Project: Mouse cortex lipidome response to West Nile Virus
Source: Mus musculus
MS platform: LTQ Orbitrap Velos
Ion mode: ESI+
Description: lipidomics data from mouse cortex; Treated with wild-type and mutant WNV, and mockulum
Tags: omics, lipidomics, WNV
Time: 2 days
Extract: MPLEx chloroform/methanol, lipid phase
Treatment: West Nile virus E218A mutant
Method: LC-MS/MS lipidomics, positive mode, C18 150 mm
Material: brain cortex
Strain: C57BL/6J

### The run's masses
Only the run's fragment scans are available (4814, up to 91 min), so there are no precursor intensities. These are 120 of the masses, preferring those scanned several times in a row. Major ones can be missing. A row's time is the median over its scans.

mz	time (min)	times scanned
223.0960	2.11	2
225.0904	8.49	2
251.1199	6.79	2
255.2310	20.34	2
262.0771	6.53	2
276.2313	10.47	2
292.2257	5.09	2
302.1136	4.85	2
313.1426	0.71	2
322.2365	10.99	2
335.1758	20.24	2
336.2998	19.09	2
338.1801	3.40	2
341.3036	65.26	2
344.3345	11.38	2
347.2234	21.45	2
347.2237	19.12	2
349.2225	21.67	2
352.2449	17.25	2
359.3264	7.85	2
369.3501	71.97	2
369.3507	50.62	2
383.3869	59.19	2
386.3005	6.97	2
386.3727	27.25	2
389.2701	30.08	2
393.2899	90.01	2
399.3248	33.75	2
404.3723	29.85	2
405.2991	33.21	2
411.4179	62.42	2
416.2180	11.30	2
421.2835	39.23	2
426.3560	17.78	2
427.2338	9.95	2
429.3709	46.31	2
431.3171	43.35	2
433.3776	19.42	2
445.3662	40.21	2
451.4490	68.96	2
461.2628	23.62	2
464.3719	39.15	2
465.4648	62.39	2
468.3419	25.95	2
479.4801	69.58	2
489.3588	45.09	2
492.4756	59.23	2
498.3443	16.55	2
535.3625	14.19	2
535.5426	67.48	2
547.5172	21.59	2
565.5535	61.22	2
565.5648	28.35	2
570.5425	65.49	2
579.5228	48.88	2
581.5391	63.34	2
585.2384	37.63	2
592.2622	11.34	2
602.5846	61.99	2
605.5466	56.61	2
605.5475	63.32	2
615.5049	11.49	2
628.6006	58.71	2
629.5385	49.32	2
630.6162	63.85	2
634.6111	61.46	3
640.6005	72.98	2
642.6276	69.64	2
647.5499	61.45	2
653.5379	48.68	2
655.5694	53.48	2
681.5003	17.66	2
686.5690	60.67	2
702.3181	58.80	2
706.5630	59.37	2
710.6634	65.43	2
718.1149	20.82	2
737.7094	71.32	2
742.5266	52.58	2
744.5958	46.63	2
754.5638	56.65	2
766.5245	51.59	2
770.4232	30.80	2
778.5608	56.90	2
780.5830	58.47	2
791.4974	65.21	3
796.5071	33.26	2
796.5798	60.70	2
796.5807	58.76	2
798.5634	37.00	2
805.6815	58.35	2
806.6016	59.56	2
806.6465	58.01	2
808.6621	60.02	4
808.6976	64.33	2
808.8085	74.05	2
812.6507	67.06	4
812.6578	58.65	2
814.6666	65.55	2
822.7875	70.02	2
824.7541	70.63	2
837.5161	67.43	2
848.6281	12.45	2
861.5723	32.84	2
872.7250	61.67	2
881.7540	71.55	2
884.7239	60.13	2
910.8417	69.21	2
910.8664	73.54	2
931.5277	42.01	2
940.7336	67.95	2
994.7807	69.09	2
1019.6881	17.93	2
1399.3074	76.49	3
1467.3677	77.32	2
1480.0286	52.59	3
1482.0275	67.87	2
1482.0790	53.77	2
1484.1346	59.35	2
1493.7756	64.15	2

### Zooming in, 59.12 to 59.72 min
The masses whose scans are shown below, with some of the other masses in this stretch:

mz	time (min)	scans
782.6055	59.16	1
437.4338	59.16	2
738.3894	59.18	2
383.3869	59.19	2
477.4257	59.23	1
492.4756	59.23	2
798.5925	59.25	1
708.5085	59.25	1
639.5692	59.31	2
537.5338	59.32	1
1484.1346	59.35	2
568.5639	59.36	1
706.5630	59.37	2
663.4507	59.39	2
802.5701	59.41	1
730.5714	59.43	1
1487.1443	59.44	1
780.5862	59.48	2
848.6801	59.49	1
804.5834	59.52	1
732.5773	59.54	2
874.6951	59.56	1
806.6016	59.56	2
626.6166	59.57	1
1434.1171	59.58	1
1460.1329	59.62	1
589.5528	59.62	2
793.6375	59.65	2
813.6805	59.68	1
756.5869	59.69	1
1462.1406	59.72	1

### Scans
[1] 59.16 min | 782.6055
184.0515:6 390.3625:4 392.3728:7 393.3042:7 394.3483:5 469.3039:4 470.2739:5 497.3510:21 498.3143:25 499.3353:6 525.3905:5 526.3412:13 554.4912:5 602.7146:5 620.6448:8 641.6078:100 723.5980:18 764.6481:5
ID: Tentative composition C45H85NO7P+. This scan alone may not settle the call.

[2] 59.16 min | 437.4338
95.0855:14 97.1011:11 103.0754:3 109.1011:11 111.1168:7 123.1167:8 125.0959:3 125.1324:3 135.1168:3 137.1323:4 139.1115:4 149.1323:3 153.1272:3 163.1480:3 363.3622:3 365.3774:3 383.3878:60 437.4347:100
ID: Tentative composition C29H57O2+. This ion alone may not settle the call. Confidence 0.53.
Assigned peaks: 95.0855: C7H11+; 97.1011: C7H13+; 103.0754: C5H11O2+; 109.1011: C8H13+; 111.1168: C8H15+; 123.1167: C9H15+; 125.0959: C8H13O+; 125.1324: C9H17+; 135.1168: C10H15+; 137.1323: C10H17+; 139.1115: C9H15O+; 149.1323: C11H17+; 153.1272: C10H17O+; 163.1480: C12H19+; 363.3622: C25H47O+ loss of C4H10O; 365.3774: C25H49O+ loss of C4H8O; 383.3878: C25H51O2+ loss of C4H6; 437.4347: C29H57O2+ (precursor)

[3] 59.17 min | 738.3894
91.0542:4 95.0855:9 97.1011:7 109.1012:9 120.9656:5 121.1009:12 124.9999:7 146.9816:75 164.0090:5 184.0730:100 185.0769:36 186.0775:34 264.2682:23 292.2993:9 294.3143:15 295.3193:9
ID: Fragments with one fitting formula: 121.1009 C9H13+, 109.1012 C8H13+, 97.1011 C7H13+, 95.0855 C7H11+.

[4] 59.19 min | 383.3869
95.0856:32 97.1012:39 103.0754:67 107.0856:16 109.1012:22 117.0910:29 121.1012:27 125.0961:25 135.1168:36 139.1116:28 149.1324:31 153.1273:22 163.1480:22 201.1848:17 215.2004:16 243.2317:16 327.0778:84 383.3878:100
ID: Ion C25H51O2+, likely [M+H]+ of C25H50O2; structure open. Confidence 0.87. Likely class: Fatty Acyls.
Assigned peaks: 95.0856: C7H11+; 97.1012: C7H13+; 103.0754: C5H11O2+; 107.0856: C8H11+; 109.1012: C8H13+; 117.0910: C6H13O2+; 121.1012: C9H13+; 125.0961: C8H13O+; 135.1168: C10H15+; 139.1116: C9H15O+; 149.1324: C11H17+; 153.1273: C10H17O+; 163.1480: C12H19+; 201.1848: C12H25O2+ loss of C13H26; 215.2004: C13H27O2+ loss of C12H24; 243.2317: C15H31O2+ loss of C10H20; 383.3878: C25H51O2+ (precursor)
Possible structures for C25H50O2 [M+H]+ (probability): Methyl tetracosanoate, CCCCCCCCCCCCCCCCCCCCCCCC(=O)OC: 0.38; other: 0.62

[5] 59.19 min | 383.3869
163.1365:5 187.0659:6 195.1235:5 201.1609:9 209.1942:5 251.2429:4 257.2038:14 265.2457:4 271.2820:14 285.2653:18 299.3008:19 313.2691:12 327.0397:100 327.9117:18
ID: Tentative composition C25H51O2+. Some main peaks are unassigned, so the spectrum may be mixed.

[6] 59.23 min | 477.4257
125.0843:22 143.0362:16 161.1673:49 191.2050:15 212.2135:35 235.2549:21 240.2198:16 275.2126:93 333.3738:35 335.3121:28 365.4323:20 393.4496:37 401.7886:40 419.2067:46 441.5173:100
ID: Tentative composition C29H58NaO3+. This ion alone may not settle the call.

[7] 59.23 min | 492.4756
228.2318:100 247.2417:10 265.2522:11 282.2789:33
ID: Ion C32H62NO2+, likely [M+H]+ of C32H61NO2; structure open. Confidence 0.80. Likely class: Fatty Acyls.
Assigned peaks: 228.2318: C14H30NO+; 247.2417: C18H31+; 265.2522: C18H33O+; 282.2789: C18H36NO+
Possible structures for C32H61NO2 [M+H]+ (probability): CCCCCCCCC=CCCCCCCCC(=O)NC(=O)CCCCCCCCCCCCC (in silico): 0.20; other: 0.80

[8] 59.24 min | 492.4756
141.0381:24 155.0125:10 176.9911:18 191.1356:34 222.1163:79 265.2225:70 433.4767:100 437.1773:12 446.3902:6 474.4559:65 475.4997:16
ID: Composition C32H62NO2+; not identified further. This scan alone may not settle the call. Some main peaks are unassigned, so the spectrum may be mixed.

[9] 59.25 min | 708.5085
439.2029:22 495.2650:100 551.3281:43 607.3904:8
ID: Ranked ion formulas (unconfirmed): C44H71NO4P+ 0.12.

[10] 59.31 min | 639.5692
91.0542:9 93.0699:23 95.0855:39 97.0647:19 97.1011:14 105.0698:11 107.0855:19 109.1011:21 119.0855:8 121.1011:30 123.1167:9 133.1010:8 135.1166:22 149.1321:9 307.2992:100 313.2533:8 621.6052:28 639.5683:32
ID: Tentative composition C43H75O3+.
Assigned peaks: 91.0542: C7H7+; 93.0699: C7H9+; 95.0855: C7H11+; 97.0647: C6H9O+; 97.1011: C7H13+; 105.0698: C8H9+; 107.0855: C8H11+; 109.1011: C8H13+; 119.0855: C9H11+; 121.1011: C9H13+; 123.1167: C9H15+; 133.1010: C10H13+; 135.1166: C10H15+; 149.1321: C11H17+; 307.2992: C21H39O+; 313.2533: C22H33O+; 639.5683: C43H75O3+ (precursor)

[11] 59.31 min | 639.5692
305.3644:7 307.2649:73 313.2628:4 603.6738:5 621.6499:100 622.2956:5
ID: Tentative composition C43H75O3+. This scan alone may not settle the call. Some main peaks are unassigned, so the spectrum may be mixed.

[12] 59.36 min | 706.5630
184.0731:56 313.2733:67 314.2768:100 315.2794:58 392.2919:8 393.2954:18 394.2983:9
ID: Tentative composition C39H79NO7P+. The selected precursor is its M+2 isotope peak. Confidence 0.68.

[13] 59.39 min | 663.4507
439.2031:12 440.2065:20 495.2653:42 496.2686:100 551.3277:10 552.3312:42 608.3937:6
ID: Tentatively Tris(2,4-di-tert-butylphenyl)phosphate, CC(C)(C)c1ccc(OP(=O)(Oc2ccc(C(C)(C)C)cc2C(C)(C)C)Oc2ccc(C(C)(C)C)cc2C(C)(C)C)c(C(C)(C)C)c1 (C42H63O4P, [M+H]+). Some main peaks are unassigned, so the spectrum may be mixed.

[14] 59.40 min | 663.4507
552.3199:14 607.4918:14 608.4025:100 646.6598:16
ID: Composition C42H64O4P+; not identified further. This scan alone may not settle the call.

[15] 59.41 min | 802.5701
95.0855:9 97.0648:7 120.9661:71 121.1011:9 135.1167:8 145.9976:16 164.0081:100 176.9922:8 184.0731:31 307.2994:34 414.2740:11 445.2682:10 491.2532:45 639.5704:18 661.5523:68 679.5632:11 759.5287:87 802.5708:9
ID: Tentative composition C45H82NNaO7P+. Confidence 0.88. Likely class: Glycerophospholipids.
Assigned peaks: 95.0855: C7H11+; 97.0648: C6H9O+; 121.1011: C9H13+; 135.1167: C10H15+; 145.9976: C2H6NNaO3P+; 164.0081: C2H8NNaO4P+; 176.9922: C3H7NaO5P+; 307.2994: C21H39O+; 414.2740: C20H42NNaO4P+; 445.2682: C21H43NaO6P+; 491.2532: C25H41NaO6P+; 661.5523: C43H74NaO3+ loss of C2H8NO4P; 759.5287: C43H77NaO7P+ loss of C2H5N; 802.5708: C45H82NNaO7P+ (precursor)

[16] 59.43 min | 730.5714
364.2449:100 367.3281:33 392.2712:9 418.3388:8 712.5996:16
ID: Tentative composition C41H81NO7P+. This scan alone may not settle the call.

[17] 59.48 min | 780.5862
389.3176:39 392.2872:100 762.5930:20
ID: Tentative composition C45H83NO7P+.

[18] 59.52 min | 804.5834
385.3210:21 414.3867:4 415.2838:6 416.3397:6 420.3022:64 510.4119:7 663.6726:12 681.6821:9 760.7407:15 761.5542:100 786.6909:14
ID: Tentative composition C47H83NO7P+. This scan alone may not settle the call.

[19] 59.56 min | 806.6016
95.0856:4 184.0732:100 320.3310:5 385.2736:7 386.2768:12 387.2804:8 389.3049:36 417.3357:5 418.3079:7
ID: Tentative composition C47H85NO7P+. Confidence 0.80.
Assigned peaks: 95.0856: C7H11+; 184.0732: C5H15NO4P+; 320.3310: C22H42N+; 385.2736: C25H37O3+; 389.3049: C25H41O3+; 417.3357: C27H45O3+

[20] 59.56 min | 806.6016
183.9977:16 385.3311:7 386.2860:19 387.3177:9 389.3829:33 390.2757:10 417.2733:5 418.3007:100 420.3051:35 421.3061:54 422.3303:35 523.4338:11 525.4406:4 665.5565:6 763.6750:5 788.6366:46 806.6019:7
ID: Tentatively the lipid PE 42:4 (C47H86NO8P, [M+H-H2O]+). Confidence 0.57.
Assigned peaks: 385.3311: C23H45O4+; 386.2860: C28H36N+; 390.2757: C20H41NO4P+; 421.3061: C22H46O5P+; 525.4406: C32H62O3P+; 806.6019: C47H85NO7P+ (precursor)

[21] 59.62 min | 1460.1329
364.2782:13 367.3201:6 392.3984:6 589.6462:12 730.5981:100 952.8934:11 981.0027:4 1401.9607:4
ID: Tentative composition C82H161N2O14P2+. This ion alone may not settle the call. Some main peaks are unassigned, so the spectrum may be mixed.

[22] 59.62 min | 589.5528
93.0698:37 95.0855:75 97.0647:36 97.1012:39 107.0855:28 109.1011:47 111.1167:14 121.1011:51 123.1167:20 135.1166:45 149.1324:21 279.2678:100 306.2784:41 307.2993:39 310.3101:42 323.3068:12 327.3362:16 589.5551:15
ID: Ion C39H73O3+, likely [M+H]+ of C39H72O3; structure open. Confidence 0.88.
Assigned peaks: 93.0698: C7H9+; 95.0855: C7H11+; 97.0647: C6H9O+; 97.1012: C7H13+; 107.0855: C8H11+; 109.1011: C8H13+; 111.1167: C8H15+; 121.1011: C9H13+; 123.1167: C9H15+; 135.1166: C10H15+; 149.1324: C11H17+; 279.2678: C19H35O+; 307.2993: C21H39O+; 589.5551: C39H73O3+ (precursor)

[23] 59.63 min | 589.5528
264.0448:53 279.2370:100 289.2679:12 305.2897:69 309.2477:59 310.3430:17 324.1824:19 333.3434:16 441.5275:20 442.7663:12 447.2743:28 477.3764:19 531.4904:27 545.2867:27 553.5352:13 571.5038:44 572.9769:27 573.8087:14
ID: Composition C39H73O3+; not identified further. This scan alone may not settle the call. Some main peaks are unassigned, so the spectrum may be mixed.

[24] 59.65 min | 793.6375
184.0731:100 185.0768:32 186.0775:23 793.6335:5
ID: Ion C43H90N2O8P+, likely [M+NH4]+ of C43H86NO8P; structure open. Confidence 0.89. Likely class: Glycerophospholipids.
Assigned peaks: 184.0731: C5H15NO4P+; 793.6335: C43H90N2O8P+ (precursor)

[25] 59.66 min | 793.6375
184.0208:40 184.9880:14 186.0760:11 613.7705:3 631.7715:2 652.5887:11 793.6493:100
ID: Composition C43H90N2O8P+; not identified further. This scan alone may not settle the call.

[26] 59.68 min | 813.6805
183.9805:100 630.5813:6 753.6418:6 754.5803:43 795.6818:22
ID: Composition C47H94N2O6P+; not identified further. This scan alone may not settle the call.

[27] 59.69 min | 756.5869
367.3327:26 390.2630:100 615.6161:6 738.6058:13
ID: Tentatively the lipid PE O-38:3 (C43H82NO7P, [M+H]+). This scan alone may not settle the call. Confidence 0.66.
Assigned peaks: 390.2630: C23H36NO4+

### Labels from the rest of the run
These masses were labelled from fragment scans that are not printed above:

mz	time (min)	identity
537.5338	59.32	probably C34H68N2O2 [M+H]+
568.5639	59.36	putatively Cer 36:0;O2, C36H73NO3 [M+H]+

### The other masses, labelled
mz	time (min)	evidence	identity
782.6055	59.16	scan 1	tentatively C45H85NO7P+
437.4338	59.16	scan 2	tentatively C29H57O2+
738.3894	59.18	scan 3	unassigned
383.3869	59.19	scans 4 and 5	probably C25H50O2 [M+H]+
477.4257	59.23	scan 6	tentatively C29H58NaO3+
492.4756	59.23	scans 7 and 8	probably C32H61NO2 [M+H]+
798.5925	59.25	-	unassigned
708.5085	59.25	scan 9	unassigned
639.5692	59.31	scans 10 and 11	tentatively C43H75O3+
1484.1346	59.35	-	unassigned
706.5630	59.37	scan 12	perhaps an isotope peak of C39H79NO7P+
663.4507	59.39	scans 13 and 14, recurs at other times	tentatively Tris(2,4-di-tert-butylphenyl)phosphate, C42H63O4P [M+H]+ (the spectrum may be mixed), usually a lab contaminant (perhaps background, or a peak's tail)
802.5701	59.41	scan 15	tentatively C45H82NNaO7P+
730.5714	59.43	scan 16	tentatively C41H81NO7P+
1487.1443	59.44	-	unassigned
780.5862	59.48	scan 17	tentatively C45H83NO7P+
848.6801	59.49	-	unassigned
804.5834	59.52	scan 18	tentatively C47H83NO7P+
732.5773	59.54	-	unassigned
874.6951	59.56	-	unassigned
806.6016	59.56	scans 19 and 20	tentatively PE 42:4, C47H86NO8P [M+H-H2O]+
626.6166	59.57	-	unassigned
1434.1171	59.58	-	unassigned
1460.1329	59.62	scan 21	tentatively C82H161N2O14P2+ (the spectrum may be mixed)
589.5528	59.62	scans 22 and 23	probably C39H72O3 [M+H]+
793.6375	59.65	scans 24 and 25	probably C43H86NO8P [M+NH4]+
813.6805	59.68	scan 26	probably C47H94N2O6P+
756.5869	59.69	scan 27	tentatively PE O-38:3, C43H82NO7P [M+H]+
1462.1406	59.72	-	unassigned